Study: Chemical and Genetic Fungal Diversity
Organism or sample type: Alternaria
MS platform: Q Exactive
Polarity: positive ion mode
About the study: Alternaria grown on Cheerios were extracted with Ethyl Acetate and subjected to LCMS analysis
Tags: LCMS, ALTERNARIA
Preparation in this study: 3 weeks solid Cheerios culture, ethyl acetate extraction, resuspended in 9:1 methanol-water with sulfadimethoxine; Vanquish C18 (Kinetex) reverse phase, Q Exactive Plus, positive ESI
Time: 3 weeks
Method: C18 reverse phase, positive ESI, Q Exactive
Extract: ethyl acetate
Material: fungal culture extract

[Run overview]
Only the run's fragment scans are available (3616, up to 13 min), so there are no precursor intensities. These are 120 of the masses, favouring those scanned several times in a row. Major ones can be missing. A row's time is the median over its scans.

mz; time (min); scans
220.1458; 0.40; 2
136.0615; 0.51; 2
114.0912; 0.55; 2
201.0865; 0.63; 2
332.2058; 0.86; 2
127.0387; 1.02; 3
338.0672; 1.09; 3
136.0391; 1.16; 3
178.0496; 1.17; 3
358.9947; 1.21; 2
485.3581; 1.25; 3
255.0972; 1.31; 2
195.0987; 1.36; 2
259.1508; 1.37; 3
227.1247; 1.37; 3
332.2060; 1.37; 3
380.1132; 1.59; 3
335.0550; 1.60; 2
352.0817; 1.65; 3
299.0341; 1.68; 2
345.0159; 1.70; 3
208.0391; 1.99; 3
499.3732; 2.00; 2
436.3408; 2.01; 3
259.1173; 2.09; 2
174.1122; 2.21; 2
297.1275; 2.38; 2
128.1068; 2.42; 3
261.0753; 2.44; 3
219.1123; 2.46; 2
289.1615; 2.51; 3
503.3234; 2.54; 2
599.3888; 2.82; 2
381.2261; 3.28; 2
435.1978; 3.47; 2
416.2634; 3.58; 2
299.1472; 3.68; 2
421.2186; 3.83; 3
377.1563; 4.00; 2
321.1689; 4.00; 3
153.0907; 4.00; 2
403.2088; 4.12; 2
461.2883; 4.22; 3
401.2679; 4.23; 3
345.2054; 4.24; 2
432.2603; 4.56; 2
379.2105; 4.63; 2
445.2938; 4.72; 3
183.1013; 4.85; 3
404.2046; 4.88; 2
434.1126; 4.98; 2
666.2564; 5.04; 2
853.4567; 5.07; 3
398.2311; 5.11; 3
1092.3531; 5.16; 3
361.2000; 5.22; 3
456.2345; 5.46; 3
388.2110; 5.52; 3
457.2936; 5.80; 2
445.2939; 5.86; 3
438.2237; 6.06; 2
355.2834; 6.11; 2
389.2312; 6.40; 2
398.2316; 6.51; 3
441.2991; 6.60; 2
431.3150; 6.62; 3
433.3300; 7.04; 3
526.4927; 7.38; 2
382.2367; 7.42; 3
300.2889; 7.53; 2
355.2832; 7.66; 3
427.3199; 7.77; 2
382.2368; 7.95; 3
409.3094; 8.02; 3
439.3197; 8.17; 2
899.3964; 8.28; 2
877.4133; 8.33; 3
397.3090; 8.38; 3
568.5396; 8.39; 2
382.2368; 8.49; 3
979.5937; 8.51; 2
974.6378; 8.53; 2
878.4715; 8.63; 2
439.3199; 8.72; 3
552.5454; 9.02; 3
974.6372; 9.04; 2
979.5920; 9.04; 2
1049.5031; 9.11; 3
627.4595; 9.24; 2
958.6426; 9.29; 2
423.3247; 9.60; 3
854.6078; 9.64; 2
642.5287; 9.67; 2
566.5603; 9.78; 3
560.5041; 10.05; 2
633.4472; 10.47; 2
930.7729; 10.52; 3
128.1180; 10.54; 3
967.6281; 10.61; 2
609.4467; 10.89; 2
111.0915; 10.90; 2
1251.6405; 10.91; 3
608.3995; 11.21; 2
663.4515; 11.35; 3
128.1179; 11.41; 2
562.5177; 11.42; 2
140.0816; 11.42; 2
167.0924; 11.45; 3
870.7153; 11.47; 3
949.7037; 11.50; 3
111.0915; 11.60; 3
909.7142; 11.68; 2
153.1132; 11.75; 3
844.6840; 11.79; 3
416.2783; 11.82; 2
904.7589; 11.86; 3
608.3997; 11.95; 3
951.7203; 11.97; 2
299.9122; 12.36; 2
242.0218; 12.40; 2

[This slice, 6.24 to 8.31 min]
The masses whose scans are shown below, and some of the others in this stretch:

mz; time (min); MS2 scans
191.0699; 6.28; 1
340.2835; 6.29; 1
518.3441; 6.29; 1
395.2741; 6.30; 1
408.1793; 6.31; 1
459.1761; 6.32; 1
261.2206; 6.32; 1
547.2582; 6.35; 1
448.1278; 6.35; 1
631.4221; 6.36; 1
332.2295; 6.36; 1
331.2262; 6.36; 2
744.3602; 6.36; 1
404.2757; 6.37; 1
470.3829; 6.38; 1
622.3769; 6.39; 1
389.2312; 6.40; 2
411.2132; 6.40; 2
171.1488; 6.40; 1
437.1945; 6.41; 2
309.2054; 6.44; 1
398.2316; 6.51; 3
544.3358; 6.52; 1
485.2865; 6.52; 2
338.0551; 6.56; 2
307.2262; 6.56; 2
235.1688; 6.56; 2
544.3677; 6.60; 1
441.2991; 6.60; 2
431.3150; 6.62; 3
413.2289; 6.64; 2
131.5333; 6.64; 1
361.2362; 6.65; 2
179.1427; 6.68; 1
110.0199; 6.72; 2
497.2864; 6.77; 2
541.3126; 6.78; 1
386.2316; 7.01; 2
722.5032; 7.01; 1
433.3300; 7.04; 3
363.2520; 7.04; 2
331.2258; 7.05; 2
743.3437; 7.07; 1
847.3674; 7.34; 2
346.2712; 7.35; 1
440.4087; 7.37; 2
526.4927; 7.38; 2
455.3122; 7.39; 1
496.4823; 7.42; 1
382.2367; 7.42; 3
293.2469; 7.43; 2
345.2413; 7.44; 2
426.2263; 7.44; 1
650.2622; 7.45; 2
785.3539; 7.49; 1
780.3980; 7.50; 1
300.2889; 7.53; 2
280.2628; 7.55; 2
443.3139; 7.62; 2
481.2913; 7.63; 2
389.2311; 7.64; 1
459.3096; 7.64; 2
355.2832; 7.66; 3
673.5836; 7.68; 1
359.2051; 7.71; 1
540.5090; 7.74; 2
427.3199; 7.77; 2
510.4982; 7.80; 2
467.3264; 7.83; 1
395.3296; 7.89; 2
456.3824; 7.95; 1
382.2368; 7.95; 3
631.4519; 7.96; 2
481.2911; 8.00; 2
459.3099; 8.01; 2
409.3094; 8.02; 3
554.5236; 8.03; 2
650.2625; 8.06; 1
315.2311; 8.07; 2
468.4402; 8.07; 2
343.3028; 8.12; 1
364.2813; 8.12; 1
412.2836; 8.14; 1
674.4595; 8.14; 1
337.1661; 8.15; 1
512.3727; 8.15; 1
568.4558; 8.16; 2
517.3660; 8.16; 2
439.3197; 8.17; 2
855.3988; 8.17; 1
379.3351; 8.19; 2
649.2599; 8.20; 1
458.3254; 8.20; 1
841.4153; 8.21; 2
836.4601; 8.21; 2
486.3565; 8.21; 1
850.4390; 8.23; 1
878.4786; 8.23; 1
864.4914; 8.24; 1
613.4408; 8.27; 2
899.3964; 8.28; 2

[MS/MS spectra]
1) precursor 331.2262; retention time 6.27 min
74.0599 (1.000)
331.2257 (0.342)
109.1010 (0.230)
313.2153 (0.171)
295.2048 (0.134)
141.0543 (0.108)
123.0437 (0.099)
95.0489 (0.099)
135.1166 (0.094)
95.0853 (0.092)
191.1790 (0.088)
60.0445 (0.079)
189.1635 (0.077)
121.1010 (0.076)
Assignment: C21H31O3+; most likely C21H30O3 as [M+H]+. No structure assigned. Much of the strong signal is not assigned to this ion.

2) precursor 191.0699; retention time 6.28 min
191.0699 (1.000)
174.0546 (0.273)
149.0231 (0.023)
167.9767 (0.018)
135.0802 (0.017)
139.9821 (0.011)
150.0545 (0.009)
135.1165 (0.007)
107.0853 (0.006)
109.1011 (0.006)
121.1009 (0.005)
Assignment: Composition C11H11O3+; not identified further. A better scan would help confirm this.

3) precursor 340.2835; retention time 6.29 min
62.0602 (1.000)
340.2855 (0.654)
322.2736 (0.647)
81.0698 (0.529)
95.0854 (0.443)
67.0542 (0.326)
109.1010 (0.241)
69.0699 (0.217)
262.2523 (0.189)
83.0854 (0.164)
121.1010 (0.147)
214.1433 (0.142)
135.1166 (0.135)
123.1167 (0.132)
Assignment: A weak lead: NAE 18:2;O, C20H37NO3, [M+H]+. Estimated probability 0.54.
Assigned peaks: 62.0602 C2H8NO+; 67.0542 C5H7+; 69.0699 C5H9+; 81.0698 C6H9+; 83.0854 C6H11+; 95.0854 C7H11+; 109.1010 C8H13+; 123.1167 C9H15+; 135.1166 C10H15+; 214.1433 C11H20NO3+; 262.2523 C18H32N+ (loss of C2H6O3); 322.2736 C20H36NO2+ (loss of H2O); 340.2855 precursor

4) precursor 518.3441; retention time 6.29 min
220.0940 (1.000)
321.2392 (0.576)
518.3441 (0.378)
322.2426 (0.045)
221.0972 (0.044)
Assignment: Tentative composition C28H49NNaO6+. Estimated probability 0.63.
Assigned peaks: 220.0940 C10H15NNaO3+; 321.2392 C18H34NaO3+; 518.3441 precursor

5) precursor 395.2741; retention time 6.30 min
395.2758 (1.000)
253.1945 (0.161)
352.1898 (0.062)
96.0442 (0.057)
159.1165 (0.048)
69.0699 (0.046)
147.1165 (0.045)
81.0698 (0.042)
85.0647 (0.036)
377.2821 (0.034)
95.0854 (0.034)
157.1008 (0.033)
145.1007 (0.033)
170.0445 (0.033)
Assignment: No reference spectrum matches. No confident formula. Fragments with one fitting formula: 170.0445 C7H8NO4+, 159.1165 C12H15+, 157.1008 C12H13+, 147.1165 C11H15+, 145.1007 C11H13+, 96.0442 C5H6NO+, 95.0854 C7H11+, 85.0647 C5H9O+, 81.0698 C6H9+, 69.0699 C5H9+.

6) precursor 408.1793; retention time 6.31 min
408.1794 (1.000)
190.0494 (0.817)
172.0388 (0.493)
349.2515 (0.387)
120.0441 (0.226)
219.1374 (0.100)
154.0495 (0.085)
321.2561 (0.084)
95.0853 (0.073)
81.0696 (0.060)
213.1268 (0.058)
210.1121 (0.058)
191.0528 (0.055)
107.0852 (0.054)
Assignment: Tentative composition C24H26NO5+. Estimated probability 0.76.
Assigned peaks: 81.0696 C6H9+; 95.0853 C7H11+; 107.0852 C8H11+; 120.0441 C7H6NO+; 154.0495 C7H8NO3+; 172.0388 C10H6NO2+; 190.0494 C10H8NO3+; 210.1121 C11H16NO3+; 213.1268 C15H17O+; 219.1374 C14H19O2+; 408.1794 precursor

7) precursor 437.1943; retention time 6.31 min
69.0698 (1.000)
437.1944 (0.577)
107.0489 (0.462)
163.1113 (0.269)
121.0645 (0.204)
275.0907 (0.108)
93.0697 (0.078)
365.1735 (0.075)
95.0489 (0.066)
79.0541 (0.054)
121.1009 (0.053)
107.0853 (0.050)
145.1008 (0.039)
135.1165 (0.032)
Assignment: Tentative composition C26H29O6+. Estimated probability 0.56.
Assigned peaks: 69.0698 C5H9+; 79.0541 C6H7+; 93.0697 C7H9+; 95.0489 C6H7O+; 107.0489 C7H7O+; 107.0853 C8H11+; 121.0645 C8H9O+; 163.1113 C11H15O+; 275.0907 C15H15O5+; 365.1735 C23H25O4+ (loss of C3H4O2); 437.1944 precursor

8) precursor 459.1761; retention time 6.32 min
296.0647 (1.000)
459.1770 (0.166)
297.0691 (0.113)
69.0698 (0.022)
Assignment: C26H28NaO6+; most likely C26H28O6 as [M+Na]+. No structure assigned. Estimated probability 0.86.
Assigned peaks: 296.0647 C15H13NaO5+•; 459.1770 precursor

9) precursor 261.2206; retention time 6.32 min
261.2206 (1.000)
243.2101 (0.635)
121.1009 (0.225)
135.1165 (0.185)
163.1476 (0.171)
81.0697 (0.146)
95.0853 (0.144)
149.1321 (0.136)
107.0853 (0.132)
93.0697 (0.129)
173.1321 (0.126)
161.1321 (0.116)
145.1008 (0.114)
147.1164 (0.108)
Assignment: A weak lead: FA 18:3, C18H30O2, [M+H-H2O]+. Estimated probability 0.54.
Assigned peaks: 81.0697 C6H9+; 93.0697 C7H9+; 95.0853 C7H11+; 107.0853 C8H11+; 135.1165 C10H15+; 145.1008 C11H13+; 147.1164 C11H15+; 149.1321 C11H17+; 161.1321 C12H17+; 163.1476 C12H19+ (loss of C6H10O); 173.1321 C13H17+ (loss of C5H12O); 243.2101 C18H27+ (loss of H2O); 261.2206 precursor

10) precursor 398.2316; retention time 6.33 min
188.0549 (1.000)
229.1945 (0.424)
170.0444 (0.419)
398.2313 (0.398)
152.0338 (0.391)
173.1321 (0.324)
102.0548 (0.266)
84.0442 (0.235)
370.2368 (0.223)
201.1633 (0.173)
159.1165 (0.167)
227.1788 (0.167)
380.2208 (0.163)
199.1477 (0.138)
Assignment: C24H32NO4+; most likely C24H31NO4 as [M+H]+. No structure assigned. Estimated probability 0.93. Likely class: Pyrrolines.
Ranked candidates for C24H31NO4 [M+H]+: Altercrasin E, CC=CC1C=C2C=CC3CC(C)CCC3C2(C)C(=O)C12C(=O)NC(C(C)O)C2=O (0.15); CC=CC=CC1C=CC2CC(C)C=CC2C1(C)C(O)=C1C(=O)NC(C(C)O)C1=O (in silico) (0.10); other (0.75)
Assigned peaks: 84.0442 C4H6NO+; 102.0548 C4H8NO2+; 152.0338 C7H6NO3+; 159.1165 C12H15+; 170.0444 C7H8NO4+; 173.1321 C13H17+; 199.1477 C15H19+; 201.1633 C15H21+; 227.1788 C17H23+; 229.1945 C17H25+; 370.2368 C23H32NO3+ (loss of CO); 380.2208 C24H30NO3+ (loss of H2O); 398.2313 precursor

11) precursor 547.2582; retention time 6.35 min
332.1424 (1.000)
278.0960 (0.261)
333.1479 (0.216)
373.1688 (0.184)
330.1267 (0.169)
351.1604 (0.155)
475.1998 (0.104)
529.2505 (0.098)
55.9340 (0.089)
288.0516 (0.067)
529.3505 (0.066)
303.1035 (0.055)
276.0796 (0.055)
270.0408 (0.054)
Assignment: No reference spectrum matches. Formula candidates: C35H35N2O4+, score 0.87. If right, neutral C35H34N2O4, [M+H]+. If C35H35N2O4+: assigned ions: 475.1998 C31H27N2O3+, 373.1688 C27H21N2+, 332.1424 C25H18N+, 330.1267 C25H16N+, 278.0960 C21H12N+.

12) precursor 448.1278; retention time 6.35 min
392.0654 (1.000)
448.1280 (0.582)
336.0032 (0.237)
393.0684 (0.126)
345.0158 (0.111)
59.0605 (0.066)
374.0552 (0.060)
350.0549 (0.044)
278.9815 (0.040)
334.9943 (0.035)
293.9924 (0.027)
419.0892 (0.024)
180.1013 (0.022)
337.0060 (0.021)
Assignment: Reads as metal adduct ion. Estimated probability 0.50.

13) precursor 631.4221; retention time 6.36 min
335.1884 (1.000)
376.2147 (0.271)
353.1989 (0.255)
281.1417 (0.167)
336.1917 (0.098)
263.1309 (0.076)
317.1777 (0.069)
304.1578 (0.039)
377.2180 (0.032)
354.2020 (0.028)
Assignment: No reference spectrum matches. Formula candidates: C36H60N2O5P+, score 0.11.

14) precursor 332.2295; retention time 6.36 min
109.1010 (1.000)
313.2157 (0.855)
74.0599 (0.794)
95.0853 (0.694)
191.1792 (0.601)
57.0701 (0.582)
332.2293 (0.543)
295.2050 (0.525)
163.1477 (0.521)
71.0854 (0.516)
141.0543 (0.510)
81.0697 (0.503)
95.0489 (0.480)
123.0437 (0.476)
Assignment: C21H31O3+; most likely C21H30O3 as [M+H]+. No structure assigned. What was isolated is the M+1 isotope of that ion. Estimated probability 0.88.

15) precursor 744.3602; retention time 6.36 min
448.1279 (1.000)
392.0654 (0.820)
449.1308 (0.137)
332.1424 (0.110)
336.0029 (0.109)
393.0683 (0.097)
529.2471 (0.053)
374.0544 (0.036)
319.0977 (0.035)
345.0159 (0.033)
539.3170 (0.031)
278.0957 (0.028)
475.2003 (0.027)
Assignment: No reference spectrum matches. Formula candidates: C43H51N3NaO7+, score 0.08.

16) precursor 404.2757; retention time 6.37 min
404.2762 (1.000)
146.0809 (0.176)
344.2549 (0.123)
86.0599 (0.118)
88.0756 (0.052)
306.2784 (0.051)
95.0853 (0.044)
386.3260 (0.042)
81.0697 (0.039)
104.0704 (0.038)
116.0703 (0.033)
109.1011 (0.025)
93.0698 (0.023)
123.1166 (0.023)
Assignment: Tentative composition C22H39NNaO4+. Another ion of the same compound would help confirm this. Estimated probability 0.80.
Assigned peaks: 81.0697 C6H9+; 86.0599 C4H8NO+; 88.0756 C4H10NO+; 93.0698 C7H9+; 95.0853 C7H11+; 104.0704 C4H10NO2+; 109.1011 C8H13+; 116.0703 C5H10NO2+; 123.1166 C9H15+; 146.0809 C6H12NO3+; 306.2784 C20H36NO+ (loss of C2H3NaO3); 344.2549 C20H35NNaO2+ (loss of C2H4O2); 404.2762 precursor

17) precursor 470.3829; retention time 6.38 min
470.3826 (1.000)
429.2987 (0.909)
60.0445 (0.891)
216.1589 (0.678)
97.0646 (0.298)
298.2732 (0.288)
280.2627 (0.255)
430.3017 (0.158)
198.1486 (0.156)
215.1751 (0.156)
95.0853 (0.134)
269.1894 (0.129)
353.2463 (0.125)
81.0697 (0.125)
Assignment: Tentative composition C27H52NO5+. A better scan would help confirm this. Estimated probability 0.76.
Assigned peaks: 60.0445 C2H6NO+; 81.0697 C6H9+; 95.0853 C7H11+; 97.0646 C6H9O+; 198.1486 C11H20NO2+; 216.1589 C11H22NO3+; 280.2627 C18H34NO+; 298.2732 C18H36NO2+; 470.3826 precursor

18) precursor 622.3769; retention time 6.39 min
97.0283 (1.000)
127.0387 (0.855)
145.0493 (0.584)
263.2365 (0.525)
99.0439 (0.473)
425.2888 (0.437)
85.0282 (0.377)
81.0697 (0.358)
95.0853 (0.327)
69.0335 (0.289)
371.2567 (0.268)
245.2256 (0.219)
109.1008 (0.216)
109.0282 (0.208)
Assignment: C30H56NO12+; most likely C30H52O12 as [M+NH4]+. No structure assigned. Estimated probability 0.99.
Ranked candidates for C30H52O12 [M+NH4]+: CCCCCC=CCC=CCCCCCCCC(=O)OCC1(OC2OC(CO)C(O)C(O)C2O)OC(CO)C(O)C1O (0.06); CCCCCC=CCC=CCCCCCCCC(=O)OCC1OC(OC2(CO)OC(CO)C(O)C2O)C(O)C(O)C1O (0.06); CCCCCC=CCC=CCCCCCCCC(=O)OCC1OC(CO)(OC2OC(CO)C(O)C(O)C2O)C(O)C1O (0.03); CCCCCC=CCC=CCCCCCCCC(=O)OCC1OC(OC2OC(CO)C(O)C(O)C2O)C(O)C(O)C1O (0.03); other (0.82)
Assigned peaks: 69.0335 C4H5O+; 81.0697 C6H9+; 85.0282 C4H5O2+; 95.0853 C7H11+; 97.0283 C5H5O2+; 99.0439 C5H7O2+; 109.0282 C6H5O2+; 109.1008 C8H13+; 127.0387 C6H7O3+; 145.0493 C6H9O4+; 245.2256 C18H29+; 263.2365 C18H31O+; 425.2888 C24H41O6+

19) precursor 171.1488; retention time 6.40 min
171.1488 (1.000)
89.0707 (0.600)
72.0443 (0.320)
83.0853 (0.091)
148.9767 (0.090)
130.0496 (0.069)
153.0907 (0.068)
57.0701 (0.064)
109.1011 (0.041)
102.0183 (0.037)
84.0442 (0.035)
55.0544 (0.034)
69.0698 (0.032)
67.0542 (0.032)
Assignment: Tentatively 3-Cyclohexyl-1,1-dimethylurea, CN(C)C(=O)NC1CCCCC1 (C9H18N2O, [M+H]+). Estimated probability 0.61.
Ranked candidates for C9H18N2O [M+H]+: 3-Cyclohexyl-1,1-dimethylurea, CN(C)C(=O)NC1CCCCC1 (0.61); other (0.39)
Assigned peaks: 55.0544 C4H7+; 57.0701 C4H9+; 67.0542 C5H7+; 69.0698 C5H9+; 72.0443 C3H6NO+ (loss of C6H13N); 83.0853 C6H11+ (loss of C3H8N2O); 84.0442 C4H6NO+ (loss of C5H13N); 89.0707 C3H9N2O+ (loss of C6H10); 109.1011 C8H13+ (loss of CH6N2O); 171.1488 precursor

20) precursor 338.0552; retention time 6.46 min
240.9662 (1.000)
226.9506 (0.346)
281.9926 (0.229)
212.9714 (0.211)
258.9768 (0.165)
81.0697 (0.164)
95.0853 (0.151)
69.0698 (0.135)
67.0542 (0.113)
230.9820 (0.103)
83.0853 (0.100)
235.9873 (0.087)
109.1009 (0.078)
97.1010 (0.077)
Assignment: Reads as inorganic or metal-containing ion. Estimated probability 0.80.

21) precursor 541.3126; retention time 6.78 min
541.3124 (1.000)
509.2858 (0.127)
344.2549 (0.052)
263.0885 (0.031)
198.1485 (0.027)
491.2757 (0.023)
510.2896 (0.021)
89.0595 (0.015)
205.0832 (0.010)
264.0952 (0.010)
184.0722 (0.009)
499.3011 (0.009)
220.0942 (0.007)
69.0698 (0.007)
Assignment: C30H46NaO7+; most likely C30H46O7 as [M+Na]+. No structure assigned. Estimated probability 0.97.
Assigned peaks: 69.0698 C5H9+; 205.0832 C10H14NaO3+; 263.0885 C12H16NaO5+; 499.3011 C28H44NaO6+ (loss of C2H2O); 509.2858 C29H42NaO6+ (loss of CH4O); 541.3124 precursor

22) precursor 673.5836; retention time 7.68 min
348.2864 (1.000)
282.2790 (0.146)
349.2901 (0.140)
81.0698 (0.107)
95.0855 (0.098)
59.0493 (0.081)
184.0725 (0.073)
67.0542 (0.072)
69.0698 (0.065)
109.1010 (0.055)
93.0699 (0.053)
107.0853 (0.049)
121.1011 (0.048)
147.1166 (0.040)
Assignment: Composition C40H78N2NaO4+; not identified further. Another ion of the same compound would help confirm this. Estimated probability 0.96.
Assigned peaks: 59.0493 C3H7O+; 67.0542 C5H7+; 69.0698 C5H9+; 81.0698 C6H9+; 93.0699 C7H9+; 95.0855 C7H11+; 107.0853 C8H11+; 109.1010 C8H13+; 147.1166 C11H15+; 282.2790 C18H36NO+; 348.2864 C20H39NNaO2+

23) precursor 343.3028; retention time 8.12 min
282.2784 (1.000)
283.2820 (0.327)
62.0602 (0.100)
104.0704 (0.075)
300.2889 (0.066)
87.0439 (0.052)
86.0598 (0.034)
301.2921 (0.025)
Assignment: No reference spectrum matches. No confident formula. Fragments with one fitting formula: 104.0704 C4H10NO2+, 87.0439 C4H7O2+, 62.0602 C2H8NO+.

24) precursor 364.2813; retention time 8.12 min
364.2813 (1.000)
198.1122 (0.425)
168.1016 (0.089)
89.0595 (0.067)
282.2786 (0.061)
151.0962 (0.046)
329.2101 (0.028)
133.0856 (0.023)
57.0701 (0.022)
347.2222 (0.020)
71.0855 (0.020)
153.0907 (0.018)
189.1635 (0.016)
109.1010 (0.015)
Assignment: C20H39NNaO3+; most likely C20H39NO3 as [M+Na]+. No structure assigned.

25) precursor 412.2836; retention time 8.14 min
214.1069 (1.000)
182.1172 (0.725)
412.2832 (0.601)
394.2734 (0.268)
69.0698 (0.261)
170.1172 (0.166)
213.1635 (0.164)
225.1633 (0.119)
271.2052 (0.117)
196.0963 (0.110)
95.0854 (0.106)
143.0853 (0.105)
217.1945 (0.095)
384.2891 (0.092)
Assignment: Composition C26H38NO3+; not identified further. Estimated probability 0.99. Likely class: Prenol lipids.
Assigned peaks: 69.0698 C5H9+; 95.0854 C7H11+; 143.0853 C11H11+; 170.1172 C9H16NO2+; 182.1172 C10H16NO2+; 196.0963 C10H14NO3+; 213.1635 C16H21+; 217.1945 C16H25+; 225.1633 C17H21+; 271.2052 C19H27O+; 384.2891 C25H38NO2+ (loss of CO); 394.2734 C26H36NO2+ (loss of H2O); 412.2832 precursor

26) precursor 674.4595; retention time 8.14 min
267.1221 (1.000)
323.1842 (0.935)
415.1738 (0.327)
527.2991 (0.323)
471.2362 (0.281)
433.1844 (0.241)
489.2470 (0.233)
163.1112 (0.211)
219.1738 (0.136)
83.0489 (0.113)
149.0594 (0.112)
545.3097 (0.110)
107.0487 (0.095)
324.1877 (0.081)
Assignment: [M+NH4]+ of C39H60O8, probably CC(C)(C)c1cc(CCC(=O)OCC(CO)(CO)COC(=O)CCc2cc(C(C)(C)C)c(O)c(C(C)(C)C)c2)cc(C(C)(C)C)c1O. Estimated probability 0.77. Likely class: Benzene and substituted derivatives.
Ranked candidates for C39H60O8 [M+NH4]+: CC(C)(C)c1cc(CCC(=O)OCC(CO)(CO)COC(=O)CCc2cc(C(C)(C)C)c(O)c(C(C)(C)C)c2)cc(C(C)(C)C)c1O (0.77); other (0.23)
Assigned peaks: 83.0489 C5H7O+; 107.0487 C7H7O+ hydroxybenzyl; 149.0594 C9H9O2+; 163.1112 C11H15O+; 219.1738 C15H23O+; 267.1221 C14H19O5+; 323.1842 C18H27O5+; 433.1844 C23H29O8+; 489.2470 C27H37O8+; 545.3097 C31H45O8+

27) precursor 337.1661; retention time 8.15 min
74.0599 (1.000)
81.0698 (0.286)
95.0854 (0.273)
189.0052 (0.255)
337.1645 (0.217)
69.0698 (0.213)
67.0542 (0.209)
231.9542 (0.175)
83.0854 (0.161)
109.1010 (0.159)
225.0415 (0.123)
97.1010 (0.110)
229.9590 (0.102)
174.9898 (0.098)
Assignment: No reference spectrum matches. Formula candidates: C18H26ClN2O2+, score 0.12. Fragments with one fitting formula: 109.1010 C8H13+, 97.1010 C7H13+, 95.0854 C7H11+, 83.0854 C6H11+, 81.0698 C6H9+, 74.0599 C3H8NO+, 69.0698 C5H9+, 67.0542 C5H7+.

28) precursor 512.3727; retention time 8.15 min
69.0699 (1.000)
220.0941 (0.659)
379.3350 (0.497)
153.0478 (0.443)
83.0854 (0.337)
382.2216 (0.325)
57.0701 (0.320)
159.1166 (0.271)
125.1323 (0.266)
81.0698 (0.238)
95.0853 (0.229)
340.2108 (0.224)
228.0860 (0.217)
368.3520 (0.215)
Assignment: Tentative composition C32H50NO4+. Estimated probability 0.71.
Ranked candidates for C32H49NO4 [M+H]+: 1-(ergostan-3beta-yl)-aspartate, CC(C)C(C)C=CC(C)C1CCC2C3=CC=C4CC(OC(=O)C(N)CC(=O)O)CCC4(C)C3CCC21C (0.35); other (0.65)
Assigned peaks: 57.0701 C4H9+; 69.0699 C5H9+; 81.0698 C6H9+; 83.0854 C6H11+; 95.0853 C7H11+; 125.1323 C9H17+; 159.1166 C12H15+; 379.3350 C28H43+

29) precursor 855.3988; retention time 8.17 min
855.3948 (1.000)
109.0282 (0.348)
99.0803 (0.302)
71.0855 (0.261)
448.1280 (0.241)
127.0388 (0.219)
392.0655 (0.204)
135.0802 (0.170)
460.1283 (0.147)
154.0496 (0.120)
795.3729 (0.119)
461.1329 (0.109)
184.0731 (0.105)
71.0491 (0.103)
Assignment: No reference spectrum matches. No confident formula. Fragments with one fitting formula: 154.0496 C7H8NO3+, 135.0802 C9H11O+, 127.0388 C6H7O3+, 109.0282 C6H5O2+, 99.0803 C6H11O+, 71.0855 C5H11+, 71.0491 C4H7O+.

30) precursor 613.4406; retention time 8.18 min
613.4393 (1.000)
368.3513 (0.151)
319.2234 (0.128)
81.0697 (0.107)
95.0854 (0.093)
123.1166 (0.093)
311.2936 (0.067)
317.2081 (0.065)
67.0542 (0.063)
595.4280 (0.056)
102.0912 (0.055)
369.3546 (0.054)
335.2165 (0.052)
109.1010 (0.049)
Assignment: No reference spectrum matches. No confident formula. Fragments with one fitting formula: 123.1166 C9H15+, 109.1010 C8H13+, 102.0912 C5H12NO+, 95.0854 C7H11+, 81.0697 C6H9+, 67.0542 C5H7+.

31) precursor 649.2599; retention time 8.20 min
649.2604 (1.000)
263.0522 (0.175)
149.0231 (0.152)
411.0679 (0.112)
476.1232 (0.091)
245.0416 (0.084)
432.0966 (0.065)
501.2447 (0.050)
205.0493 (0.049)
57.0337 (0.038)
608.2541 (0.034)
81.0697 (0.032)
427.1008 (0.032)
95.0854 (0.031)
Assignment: Tentative composition C34H42NaO11+. Estimated probability 0.63.
Assigned peaks: 57.0337 C3H5O+; 81.0697 C6H9+; 95.0854 C7H11+; 149.0231 C8H5O3+; 205.0493 C11H9O4+; 245.0416 C11H10NaO5+; 263.0522 C11H12NaO6+; 411.0679 C19H16NaO9+; 427.1008 C22H19O9+; 501.2447 C26H38NaO8+; 649.2604 precursor

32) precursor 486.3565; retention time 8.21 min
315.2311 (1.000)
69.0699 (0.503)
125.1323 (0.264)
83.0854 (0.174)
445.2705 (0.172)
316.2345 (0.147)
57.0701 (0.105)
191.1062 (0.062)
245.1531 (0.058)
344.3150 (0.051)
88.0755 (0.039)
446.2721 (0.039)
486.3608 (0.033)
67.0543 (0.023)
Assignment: Tentative composition C30H48NO4+. Estimated probability 0.81.
Assigned peaks: 57.0701 C4H9+; 69.0699 C5H9+; 83.0854 C6H11+; 125.1323 C9H17+; 191.1062 C12H15O2+; 245.1531 C16H21O2+; 315.2311 C21H31O2+; 344.3150 C20H42NO3+; 486.3608 precursor

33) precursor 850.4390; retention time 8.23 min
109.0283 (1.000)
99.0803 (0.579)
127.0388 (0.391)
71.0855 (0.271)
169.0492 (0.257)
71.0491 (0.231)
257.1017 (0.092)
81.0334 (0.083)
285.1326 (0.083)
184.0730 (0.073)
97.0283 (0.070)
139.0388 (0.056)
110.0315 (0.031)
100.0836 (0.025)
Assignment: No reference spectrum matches. No confident formula. Fragments with one fitting formula: 169.0492 C8H9O4+, 139.0388 C7H7O3+, 127.0388 C6H7O3+, 109.0283 C6H5O2+, 99.0803 C6H11O+, 97.0283 C5H5O2+, 81.0334 C5H5O+, 71.0855 C5H11+, 71.0491 C4H7O+.

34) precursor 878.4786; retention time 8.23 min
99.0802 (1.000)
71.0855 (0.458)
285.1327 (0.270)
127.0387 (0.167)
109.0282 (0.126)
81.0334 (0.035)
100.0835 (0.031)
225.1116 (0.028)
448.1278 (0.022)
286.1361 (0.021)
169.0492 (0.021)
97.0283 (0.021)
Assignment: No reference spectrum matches. No confident formula. Fragments with one fitting formula: 127.0387 C6H7O3+, 109.0282 C6H5O2+, 99.0802 C6H11O+, 71.0855 C5H11+.

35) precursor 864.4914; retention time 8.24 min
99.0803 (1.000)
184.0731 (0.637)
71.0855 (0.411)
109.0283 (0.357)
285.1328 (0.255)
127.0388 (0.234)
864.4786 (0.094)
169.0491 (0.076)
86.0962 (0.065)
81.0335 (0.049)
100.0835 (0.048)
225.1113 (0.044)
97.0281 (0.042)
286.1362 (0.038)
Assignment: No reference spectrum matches. No confident formula. Fragments with one fitting formula: 169.0491 C8H9O4+, 127.0388 C6H7O3+, 109.0283 C6H5O2+, 99.0803 C6H11O+, 86.0962 C5H12N+, 71.0855 C5H11+.

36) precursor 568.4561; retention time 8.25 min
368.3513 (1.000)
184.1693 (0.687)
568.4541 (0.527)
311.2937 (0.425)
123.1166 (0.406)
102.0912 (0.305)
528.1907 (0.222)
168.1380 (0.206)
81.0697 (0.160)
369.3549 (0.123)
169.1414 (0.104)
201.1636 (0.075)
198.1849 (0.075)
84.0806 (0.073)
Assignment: Tentative composition C33H62NO6+. Estimated probability 0.56.
Assigned peaks: 81.0697 C6H9+; 84.0806 C5H10N+; 102.0912 C5H12NO+; 123.1166 C9H15+; 168.1380 C10H18NO+; 184.1693 C11H22NO+; 198.1849 C12H24NO+; 201.1636 C15H21+; 311.2937 C20H39O2+; 368.3513 C23H46NO2+; 568.4541 precursor

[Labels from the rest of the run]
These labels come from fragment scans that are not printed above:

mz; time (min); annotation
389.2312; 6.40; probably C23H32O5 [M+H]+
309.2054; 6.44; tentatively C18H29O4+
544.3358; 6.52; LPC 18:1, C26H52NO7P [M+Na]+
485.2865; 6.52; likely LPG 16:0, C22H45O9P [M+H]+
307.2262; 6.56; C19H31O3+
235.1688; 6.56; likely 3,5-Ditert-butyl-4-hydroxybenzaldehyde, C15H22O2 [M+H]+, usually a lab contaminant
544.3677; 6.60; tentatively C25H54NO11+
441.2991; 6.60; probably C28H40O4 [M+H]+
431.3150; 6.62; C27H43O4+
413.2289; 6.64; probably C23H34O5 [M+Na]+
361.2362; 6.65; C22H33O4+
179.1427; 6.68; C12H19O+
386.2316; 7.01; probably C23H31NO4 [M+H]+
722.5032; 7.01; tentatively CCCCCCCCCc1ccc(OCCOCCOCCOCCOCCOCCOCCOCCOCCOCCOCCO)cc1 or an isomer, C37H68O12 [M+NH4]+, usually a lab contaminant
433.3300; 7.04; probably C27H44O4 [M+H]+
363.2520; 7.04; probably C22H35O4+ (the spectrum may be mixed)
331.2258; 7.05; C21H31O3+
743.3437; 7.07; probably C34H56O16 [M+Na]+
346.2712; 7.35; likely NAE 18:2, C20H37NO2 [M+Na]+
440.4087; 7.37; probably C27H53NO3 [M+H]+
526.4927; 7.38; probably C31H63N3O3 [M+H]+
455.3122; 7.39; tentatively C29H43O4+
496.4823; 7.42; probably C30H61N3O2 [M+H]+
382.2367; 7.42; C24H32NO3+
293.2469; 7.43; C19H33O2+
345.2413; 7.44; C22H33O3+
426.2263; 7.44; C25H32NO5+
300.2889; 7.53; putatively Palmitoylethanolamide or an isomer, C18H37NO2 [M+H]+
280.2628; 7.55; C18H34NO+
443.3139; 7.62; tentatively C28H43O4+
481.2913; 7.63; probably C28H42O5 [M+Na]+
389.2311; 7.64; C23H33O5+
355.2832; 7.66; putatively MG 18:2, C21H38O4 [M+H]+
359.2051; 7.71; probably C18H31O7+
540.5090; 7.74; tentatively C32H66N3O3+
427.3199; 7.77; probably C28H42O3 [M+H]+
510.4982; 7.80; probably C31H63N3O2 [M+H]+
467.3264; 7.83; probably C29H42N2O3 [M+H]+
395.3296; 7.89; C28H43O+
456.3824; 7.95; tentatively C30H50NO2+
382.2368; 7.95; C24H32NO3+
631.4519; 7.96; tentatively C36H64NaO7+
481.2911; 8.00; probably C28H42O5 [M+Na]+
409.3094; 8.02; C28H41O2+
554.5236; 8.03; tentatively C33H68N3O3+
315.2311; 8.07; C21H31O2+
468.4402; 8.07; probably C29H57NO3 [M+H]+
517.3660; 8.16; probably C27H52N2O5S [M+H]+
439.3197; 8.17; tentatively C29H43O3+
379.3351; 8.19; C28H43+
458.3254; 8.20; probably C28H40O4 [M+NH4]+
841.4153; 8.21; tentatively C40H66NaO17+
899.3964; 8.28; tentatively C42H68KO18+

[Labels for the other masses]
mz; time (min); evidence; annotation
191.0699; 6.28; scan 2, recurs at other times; probably C11H11O3+ (perhaps background, or a peak's tail)
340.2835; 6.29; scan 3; tentatively NAE 18:2;O, C20H37NO3 [M+H]+
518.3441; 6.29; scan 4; tentatively C28H49NNaO6+
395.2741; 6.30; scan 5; not assigned
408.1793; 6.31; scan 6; tentatively C24H26NO5+
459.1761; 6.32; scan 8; probably C26H28O6 [M+Na]+
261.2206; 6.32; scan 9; tentatively FA 18:3, C18H30O2 [M+H-H2O]+
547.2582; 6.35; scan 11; not assigned
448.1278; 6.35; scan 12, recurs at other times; probably a metal adduct ion (perhaps background, or a peak's tail)
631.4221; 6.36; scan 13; not assigned
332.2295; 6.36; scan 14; perhaps an isotope peak of C21H31O3+
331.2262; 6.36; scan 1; probably C21H30O3 [M+H]+ (the spectrum may be mixed)
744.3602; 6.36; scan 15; not assigned
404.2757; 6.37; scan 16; tentatively C22H39NNaO4+
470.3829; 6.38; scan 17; tentatively C27H52NO5+
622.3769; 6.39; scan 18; probably C30H52O12 [M+NH4]+
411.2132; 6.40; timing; probably [M+Na]+ of the molecule that gives 389.2312 (C23H32O5)
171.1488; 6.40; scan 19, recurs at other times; tentatively 3-Cyclohexyl-1,1-dimethylurea, C9H18N2O [M+H]+ (perhaps background, or a peak's tail)
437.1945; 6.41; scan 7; tentatively C26H29O6+
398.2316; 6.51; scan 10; probably C24H31NO4 [M+H]+
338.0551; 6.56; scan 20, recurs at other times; probably an inorganic or metal-containing ion (perhaps background, or a peak's tail)
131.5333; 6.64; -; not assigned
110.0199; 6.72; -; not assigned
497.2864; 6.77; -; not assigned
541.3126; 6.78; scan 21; probably C30H46O7 [M+Na]+
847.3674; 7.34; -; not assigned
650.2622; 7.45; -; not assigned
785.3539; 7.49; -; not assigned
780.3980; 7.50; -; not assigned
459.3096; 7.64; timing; probably [M+H]+ of the molecule that gives 481.2913 (C28H42O5)
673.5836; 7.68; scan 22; probably C40H78N2NaO4+
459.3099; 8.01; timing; probably [M+H]+ of the molecule that gives 481.2911 (C28H42O5)
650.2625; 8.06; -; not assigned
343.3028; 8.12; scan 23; not assigned
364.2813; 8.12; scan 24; probably C20H39NO3 [M+Na]+
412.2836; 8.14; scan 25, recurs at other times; C26H38NO3+ (perhaps background, or a peak's tail)
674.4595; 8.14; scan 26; likely CC(C)(C)c1cc(CCC(=O)OCC(CO)(CO)COC(=O)CCc2cc(C(C)(C)C)c(O)c(C(C)(C)C)c2)cc(C(C)(C)C)c1O, C39H60O8 [M+NH4]+, usually a lab contaminant
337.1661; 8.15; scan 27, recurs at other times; not assigned (perhaps background, or a peak's tail)
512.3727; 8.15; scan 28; tentatively C32H50NO4+
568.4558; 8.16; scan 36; tentatively C33H62NO6+
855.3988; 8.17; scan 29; not assigned
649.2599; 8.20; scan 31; tentatively C34H42NaO11+
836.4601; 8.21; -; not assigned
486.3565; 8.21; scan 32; tentatively C30H48NO4+
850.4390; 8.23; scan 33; not assigned
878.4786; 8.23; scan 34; not assigned
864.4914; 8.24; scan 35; not assigned
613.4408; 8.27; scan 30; not assigned

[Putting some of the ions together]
- At 6.40 min, 2 masses probably come from one molecule, C23H32O5: 389.2312 [M+H]+ and 411.2132 [M+Na]+.
- At 7.63 min, 2 masses probably come from one molecule, C28H42O5: 481.2913 [M+Na]+ and 459.3096 [M+H]+.
- At 8.00 min, 2 masses probably come from one molecule, C28H42O5: 481.2911 [M+Na]+ and 459.3099 [M+H]+.